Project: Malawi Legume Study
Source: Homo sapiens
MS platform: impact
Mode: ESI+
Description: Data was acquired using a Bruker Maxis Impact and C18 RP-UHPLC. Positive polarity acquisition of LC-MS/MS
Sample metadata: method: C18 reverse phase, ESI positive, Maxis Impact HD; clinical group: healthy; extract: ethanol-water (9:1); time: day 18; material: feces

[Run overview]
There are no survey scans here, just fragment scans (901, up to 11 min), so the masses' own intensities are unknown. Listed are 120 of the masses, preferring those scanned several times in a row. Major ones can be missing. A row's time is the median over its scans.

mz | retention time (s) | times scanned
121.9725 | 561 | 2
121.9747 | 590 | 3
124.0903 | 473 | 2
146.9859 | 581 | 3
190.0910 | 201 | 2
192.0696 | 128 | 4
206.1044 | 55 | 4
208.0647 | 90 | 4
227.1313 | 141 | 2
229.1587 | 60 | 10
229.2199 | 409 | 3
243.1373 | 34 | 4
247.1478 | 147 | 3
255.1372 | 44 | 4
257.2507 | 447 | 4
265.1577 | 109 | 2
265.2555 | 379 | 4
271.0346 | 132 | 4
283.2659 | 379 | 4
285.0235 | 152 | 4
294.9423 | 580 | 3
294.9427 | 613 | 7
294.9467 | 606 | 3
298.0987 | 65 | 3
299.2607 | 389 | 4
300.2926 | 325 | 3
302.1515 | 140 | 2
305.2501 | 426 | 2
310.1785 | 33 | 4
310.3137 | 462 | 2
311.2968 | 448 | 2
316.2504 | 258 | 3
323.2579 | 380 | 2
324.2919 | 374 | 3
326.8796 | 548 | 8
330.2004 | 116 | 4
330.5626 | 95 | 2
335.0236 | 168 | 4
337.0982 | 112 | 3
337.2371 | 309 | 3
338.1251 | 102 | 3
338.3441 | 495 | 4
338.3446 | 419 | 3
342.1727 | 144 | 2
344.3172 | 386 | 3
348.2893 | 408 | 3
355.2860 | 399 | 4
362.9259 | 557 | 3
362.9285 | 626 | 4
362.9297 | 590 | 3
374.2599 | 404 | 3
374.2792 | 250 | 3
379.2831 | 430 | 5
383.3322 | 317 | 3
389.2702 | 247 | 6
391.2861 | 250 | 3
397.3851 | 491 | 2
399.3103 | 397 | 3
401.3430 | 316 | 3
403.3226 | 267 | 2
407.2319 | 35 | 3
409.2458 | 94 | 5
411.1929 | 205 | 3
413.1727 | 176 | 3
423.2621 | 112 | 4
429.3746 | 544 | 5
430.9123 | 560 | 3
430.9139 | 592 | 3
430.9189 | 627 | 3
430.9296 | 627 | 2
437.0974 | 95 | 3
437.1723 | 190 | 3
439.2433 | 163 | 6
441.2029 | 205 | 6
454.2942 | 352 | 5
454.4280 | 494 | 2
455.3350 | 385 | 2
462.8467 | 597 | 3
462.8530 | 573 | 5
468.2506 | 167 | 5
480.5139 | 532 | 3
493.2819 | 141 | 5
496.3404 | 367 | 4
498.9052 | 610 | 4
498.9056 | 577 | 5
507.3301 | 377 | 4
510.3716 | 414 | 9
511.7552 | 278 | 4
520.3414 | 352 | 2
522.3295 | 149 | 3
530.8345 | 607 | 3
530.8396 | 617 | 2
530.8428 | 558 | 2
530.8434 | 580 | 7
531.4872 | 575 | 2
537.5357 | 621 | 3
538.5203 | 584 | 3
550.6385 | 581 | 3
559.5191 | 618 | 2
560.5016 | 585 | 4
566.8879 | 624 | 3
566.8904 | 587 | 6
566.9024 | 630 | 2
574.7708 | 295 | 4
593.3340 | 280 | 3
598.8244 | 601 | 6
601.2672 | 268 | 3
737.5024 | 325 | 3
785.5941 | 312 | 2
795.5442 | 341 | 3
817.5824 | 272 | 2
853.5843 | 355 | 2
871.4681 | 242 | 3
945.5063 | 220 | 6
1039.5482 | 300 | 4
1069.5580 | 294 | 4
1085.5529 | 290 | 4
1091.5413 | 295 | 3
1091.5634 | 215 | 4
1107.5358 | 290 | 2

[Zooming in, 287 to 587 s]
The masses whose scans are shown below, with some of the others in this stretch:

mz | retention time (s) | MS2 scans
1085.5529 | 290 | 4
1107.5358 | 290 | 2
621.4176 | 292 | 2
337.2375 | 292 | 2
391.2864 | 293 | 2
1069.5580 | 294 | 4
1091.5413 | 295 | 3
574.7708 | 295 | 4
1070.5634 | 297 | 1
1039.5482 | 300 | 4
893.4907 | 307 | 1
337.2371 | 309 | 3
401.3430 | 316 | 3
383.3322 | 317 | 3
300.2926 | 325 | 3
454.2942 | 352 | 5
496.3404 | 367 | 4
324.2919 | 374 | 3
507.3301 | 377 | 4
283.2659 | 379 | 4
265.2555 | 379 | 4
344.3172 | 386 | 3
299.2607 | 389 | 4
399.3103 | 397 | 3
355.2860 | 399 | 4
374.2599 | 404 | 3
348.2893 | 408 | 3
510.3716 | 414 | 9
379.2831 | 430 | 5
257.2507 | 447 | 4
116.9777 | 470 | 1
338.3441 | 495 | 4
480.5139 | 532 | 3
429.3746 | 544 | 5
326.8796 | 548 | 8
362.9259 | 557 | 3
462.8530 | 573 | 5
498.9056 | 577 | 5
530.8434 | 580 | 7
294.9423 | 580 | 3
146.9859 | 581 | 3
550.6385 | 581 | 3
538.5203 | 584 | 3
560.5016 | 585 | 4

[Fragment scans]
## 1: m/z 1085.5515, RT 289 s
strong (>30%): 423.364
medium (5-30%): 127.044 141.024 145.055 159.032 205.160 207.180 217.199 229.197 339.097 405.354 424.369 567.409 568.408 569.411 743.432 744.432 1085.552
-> The ion is C54H85O22+. A better scan would help confirm this.

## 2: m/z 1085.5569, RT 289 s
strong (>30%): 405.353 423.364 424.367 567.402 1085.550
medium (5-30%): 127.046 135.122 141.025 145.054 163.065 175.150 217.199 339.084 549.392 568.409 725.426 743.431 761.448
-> The ion is C54H85O22+. A better scan would help confirm this.

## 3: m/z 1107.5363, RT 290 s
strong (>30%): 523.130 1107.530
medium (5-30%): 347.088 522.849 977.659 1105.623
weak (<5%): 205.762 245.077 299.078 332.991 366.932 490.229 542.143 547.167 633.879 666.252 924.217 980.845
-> Ion C54H84NaO22+, likely [M+Na]+ of C54H84O22; structure open.

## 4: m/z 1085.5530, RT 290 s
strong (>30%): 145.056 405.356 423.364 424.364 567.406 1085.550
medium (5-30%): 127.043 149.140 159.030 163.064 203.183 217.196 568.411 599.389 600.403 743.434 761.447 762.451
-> Comes out with scan 3, and the two masses fit one molecule, C54H84O22, as [M+Na]+ there and [M+H]+ here. Tentatively CC1=C(O)C(=O)CC(OC2CC(C)(C)CC3C4=CCC5C6(C)CCC(OC7OC(C(=O)O)C(O)C(O)C7OC7OC(CO)C(O)C(O)C7OC7OC(CO)C(O)C(O)C7O)C(C)(CO)C6CCC5(C)C4(C)CCC23C)O1 or a related isomer (C54H84O22, [M+H]+). A better scan would help confirm this. (p = 0.61).
Fragment ions: m/z 159.030 C6H7O5+ | m/z 217.196 C16H25+ | m/z 405.356 C23H49O5+ | m/z 423.364 C30H47O+ | m/z 743.434 C42H63O11+ | m/z 761.447 C42H65O12+ | m/z 1085.550 C54H85O22+ precursor

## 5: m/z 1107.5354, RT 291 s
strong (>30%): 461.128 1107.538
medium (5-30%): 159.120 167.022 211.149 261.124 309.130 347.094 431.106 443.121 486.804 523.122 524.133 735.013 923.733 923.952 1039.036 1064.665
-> Comes out with scan 4, and together they fit one molecule, C54H84O22, as [M+H]+ there and [M+Na]+ here. That would make the ion C54H84NaO22+.

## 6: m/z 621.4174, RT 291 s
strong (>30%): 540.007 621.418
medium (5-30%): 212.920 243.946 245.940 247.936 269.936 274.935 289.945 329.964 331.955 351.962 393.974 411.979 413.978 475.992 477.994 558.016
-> The ion is C30H62NaO11+. Another ion of the same compound would help confirm this. Much of the strong signal is not assigned to this ion.

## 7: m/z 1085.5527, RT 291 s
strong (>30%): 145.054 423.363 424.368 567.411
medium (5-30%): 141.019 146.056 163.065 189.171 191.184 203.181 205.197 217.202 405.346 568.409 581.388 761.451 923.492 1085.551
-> Appears at about the same time as scan 3, and the two masses fit one molecule, C54H84O22, as [M+Na]+ there and [M+H]+ here. Tentatively CC1=C(O)C(=O)CC(OC2CC(C)(C)CC3C4=CCC5C6(C)CCC(OC7OC(C(=O)O)C(O)C(O)C7OC7OC(CO)C(O)C(O)C7OC7OC(CO)C(O)C(O)C7O)C(C)(CO)C6CCC5(C)C4(C)CCC23C)O1 or a related isomer (C54H84O22, [M+H]+).

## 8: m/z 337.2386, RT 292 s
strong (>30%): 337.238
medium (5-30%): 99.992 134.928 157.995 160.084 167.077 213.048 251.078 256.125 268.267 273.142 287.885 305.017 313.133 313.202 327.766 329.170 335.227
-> Ion formula probably C20H33O4+. A better scan would help confirm this.

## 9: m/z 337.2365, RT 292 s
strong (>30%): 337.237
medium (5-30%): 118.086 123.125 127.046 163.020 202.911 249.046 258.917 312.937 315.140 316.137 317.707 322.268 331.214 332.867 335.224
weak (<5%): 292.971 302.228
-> Ion formula probably C20H33O4+. A better scan would help confirm this.

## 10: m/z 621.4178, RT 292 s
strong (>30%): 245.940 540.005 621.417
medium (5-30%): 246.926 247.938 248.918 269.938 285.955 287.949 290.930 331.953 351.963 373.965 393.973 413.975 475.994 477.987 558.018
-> The ion is C30H62NaO11+. Another ion of the same compound would help confirm this. Much of the strong signal is not assigned to this ion.

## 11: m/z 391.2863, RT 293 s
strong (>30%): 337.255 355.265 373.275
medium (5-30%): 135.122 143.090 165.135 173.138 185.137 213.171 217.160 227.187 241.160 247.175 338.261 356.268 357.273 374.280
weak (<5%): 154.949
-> Tentatively 3a,7k-chenodeoxy-cholic-acid, CC(CCC(=O)O)C1CCC2C3C(=O)CC4CC(O)CCC4(C)C3CCC12C or a related isomer (C24H38O4, [M+H]+). (p = 0.63). Class: Steroids and steroid derivatives.
Ranked candidates: 3a,7k-chenodeoxy-cholic-acid, CC(CCC(=O)O)C1CCC2C3C(=O)CC4CC(O)CCC4(C)C3CCC12C as [M+H]+ 0.29 | 3beta-Hydroxy-11-oxo-5beta-cholan-24-oic Acid, CC(CCC(=O)O)C1CCC2C3CCC4CC(O)CCC4(C)C3C(=O)CC12C as [M+H]+ 0.09 | CC(CCC(=O)O)C1CCC2C3CC(=O)C4CC(O)CCC4(C)C3CCC12C as [M+H]+ 0.08 | 6a,12a-Dihydroxylithocholic acid, CC(CCC(=O)O)C1CCC2C3CC(O)C4CC(O)CCC4(C)C3CC(O)C12C as [M+H-H2O]+ 0.05 | CC(CCC(=O)O)C1CCC2C3CCC4CCCCC4(C)C3C(=O)C(O)C12C as [M+H]+ 0.03 | not listed 0.46
Fragment ions: m/z 217.160 C15H21O+ loss of C9H18O3 | m/z 337.255 C24H33O+ loss of 3 H2O | m/z 355.265 C24H35O2+ loss of 2 H2O | m/z 373.275 C24H37O3+ loss of H2O

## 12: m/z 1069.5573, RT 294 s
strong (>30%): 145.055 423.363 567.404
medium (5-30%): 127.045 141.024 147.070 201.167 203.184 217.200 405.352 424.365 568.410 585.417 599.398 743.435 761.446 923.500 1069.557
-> The ion is C54H85O21+. A better scan would help confirm this.

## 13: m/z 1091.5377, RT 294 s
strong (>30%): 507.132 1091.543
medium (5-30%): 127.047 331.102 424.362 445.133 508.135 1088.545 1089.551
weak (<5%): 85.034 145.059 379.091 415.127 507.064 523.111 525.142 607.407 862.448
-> Likely Soyasaponin bg, CC1=C(O)C(=O)CC(OC2CC(C)(C)CC3C4=CCC5C6(C)CCC(OC7OC(C(=O)O)C(O)C(O)C7OC7OC(CO)C(O)C(O)C7OC7OC(C)C(O)C(O)C7O)C(C)(CO)C6CCC5(C)C4(C)CCC23C)O1 or a close isomer (C54H84O21, [M+Na]+). (p = 0.82) Class: Prenol lipids.

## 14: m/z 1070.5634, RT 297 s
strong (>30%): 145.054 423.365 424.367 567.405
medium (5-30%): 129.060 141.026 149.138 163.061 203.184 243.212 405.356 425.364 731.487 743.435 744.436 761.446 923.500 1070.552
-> Tentatively Soyasaponin bg, CC1=C(O)C(=O)CC(OC2CC(C)(C)CC3C4=CCC5C6(C)CCC(OC7OC(C(=O)O)C(O)C(O)C7OC7OC(CO)C(O)C(O)C7OC7OC(C)C(O)C(O)C7O)C(C)(CO)C6CCC5(C)C4(C)CCC23C)O1 or a related isomer (C54H84O21, [M+H]+). What was isolated is the M+1 isotope of that ion. (p = 0.56)

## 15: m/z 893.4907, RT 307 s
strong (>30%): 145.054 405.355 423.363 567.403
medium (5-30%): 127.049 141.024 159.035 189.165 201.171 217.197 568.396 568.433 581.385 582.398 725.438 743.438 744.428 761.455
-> The ion is C47H73O16+. (p = 0.94).
Ranked candidates for C47H72O16 [M+H]+: Soyasaponin gamma-A, CC1=C(O)C(=O)CC(OC2CC(C)(C)CC3C4=CCC5C6(C)CCC(OC7OC(C(=O)O)C(O)C(O)C7OC7OCC(O)C(O)C7O)C(C)(CO)C6CCC5(C)C4(C)CCC23C)O1 0.31 | not listed 0.69
Fragment ions: m/z 189.165 C14H21+ | m/z 423.363 C30H47O+ | m/z 567.403 C36H55O5+

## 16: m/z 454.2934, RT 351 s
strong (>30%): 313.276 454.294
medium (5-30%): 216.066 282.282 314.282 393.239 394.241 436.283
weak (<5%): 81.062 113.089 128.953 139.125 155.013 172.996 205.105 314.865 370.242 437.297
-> Lipid: LPE 16:0 (C21H44NO7P, [M+H]+). Branching and the place of the chain on the backbone are not determined.
Fragment ions: m/z 313.276 C19H37O3+ loss of C2H8NO4P | m/z 393.239 C19H38O6P+ loss of C2H7NO | m/z 436.283 C21H43NO6P+ loss of H2O | m/z 454.294 C21H45NO7P+ precursor

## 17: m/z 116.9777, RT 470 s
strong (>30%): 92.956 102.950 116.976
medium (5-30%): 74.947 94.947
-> Reads as inorganic or metal-containing ion. (p = 0.80)

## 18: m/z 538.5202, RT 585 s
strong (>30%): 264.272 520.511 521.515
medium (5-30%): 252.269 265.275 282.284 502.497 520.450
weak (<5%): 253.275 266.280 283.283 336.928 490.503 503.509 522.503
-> C34H67NO3, seen as [M+H]+: Cer 34:1;O2.
Fragment ions: m/z 252.269 C17H34N+ | m/z 490.503 C33H64NO+ loss of CH4O2 | m/z 502.497 C34H64NO+ loss of 2 H2O | m/z 520.511 C34H66NO2+ loss of H2O

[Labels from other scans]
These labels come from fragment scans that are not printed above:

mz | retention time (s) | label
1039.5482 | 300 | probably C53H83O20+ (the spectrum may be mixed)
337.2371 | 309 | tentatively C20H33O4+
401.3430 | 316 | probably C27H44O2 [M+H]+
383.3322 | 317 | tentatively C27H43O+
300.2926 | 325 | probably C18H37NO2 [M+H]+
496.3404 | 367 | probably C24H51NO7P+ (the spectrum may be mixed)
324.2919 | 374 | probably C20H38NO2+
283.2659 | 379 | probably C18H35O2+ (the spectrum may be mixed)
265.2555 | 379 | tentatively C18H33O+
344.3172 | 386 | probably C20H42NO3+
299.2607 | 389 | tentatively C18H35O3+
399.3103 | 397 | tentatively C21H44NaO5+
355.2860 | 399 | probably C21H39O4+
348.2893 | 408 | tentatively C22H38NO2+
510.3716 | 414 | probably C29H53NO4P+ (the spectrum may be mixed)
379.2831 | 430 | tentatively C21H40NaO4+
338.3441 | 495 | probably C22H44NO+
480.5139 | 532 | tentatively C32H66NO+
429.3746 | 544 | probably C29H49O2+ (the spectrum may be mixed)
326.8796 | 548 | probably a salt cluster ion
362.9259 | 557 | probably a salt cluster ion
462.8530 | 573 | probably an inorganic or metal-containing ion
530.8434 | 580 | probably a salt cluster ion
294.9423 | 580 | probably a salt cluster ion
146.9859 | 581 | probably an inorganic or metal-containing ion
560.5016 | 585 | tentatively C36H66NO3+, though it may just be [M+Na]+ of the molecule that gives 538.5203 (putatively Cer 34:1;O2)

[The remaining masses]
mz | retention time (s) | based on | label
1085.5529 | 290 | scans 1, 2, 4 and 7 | tentatively CC1=C(O)C(=O)CC(OC2CC(C)(C)CC3C4=CCC5C6(C)CCC(OC7OC(C(=O)O)C(O)C(O)C7OC7OC(CO)C(O)C(O)C7OC7OC(CO)C(O)C(O)C7O)C(C)(CO)C6CCC5(C)C4(C)CCC23C)O1 or an isomer, C54H84O22 [M+H]+
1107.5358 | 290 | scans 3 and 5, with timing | probably [M+Na]+ of the molecule that gives 1085.5529 (C54H84O22)
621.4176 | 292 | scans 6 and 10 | probably C30H62NaO11+ (the spectrum may be mixed)
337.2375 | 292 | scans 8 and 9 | tentatively C20H33O4+
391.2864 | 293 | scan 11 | tentatively 3a,7k-chenodeoxy-cholic-acid or an isomer, C24H38O4 [M+H]+
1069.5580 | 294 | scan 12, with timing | probably [M+H]+ of the molecule that gives 1091.5413 (likely Soyasaponin bg or an isomer)
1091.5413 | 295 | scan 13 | likely Soyasaponin bg or an isomer, C54H84O21 [M+Na]+
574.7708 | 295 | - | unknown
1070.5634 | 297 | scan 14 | perhaps an isotope peak of C54H85O21+
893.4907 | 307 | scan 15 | C47H73O16+
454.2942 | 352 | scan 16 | LPE 16:0, C21H44NO7P [M+H]+
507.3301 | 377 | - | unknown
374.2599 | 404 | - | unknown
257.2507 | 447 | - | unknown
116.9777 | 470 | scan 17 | probably an inorganic or metal-containing ion
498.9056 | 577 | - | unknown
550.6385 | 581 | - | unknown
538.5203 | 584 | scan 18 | putatively Cer 34:1;O2, C34H67NO3 [M+H]+

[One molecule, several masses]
- At 290 s, 2 masses probably come from one molecule, tentatively CC1=C(O)C(=O)CC(OC2CC(C)(C)CC3C4=CCC5C6(C)CCC(OC7OC(C(=O)O)C(O)C(O)C7OC7OC(CO)C(O)C(O)C7OC7OC(CO)C(O)C(O)C7O)C(C)(CO)C6CCC5(C)C4(C)CCC23C)O1 or an isomer (C54H84O22): 1085.5529 [M+H]+ and 1107.5358 [M+Na]+.
- At 295 s, 2 masses probably come from one molecule, likely Soyasaponin bg or an isomer (C54H84O21): 1091.5413 [M+Na]+ and 1069.5580 [M+H]+.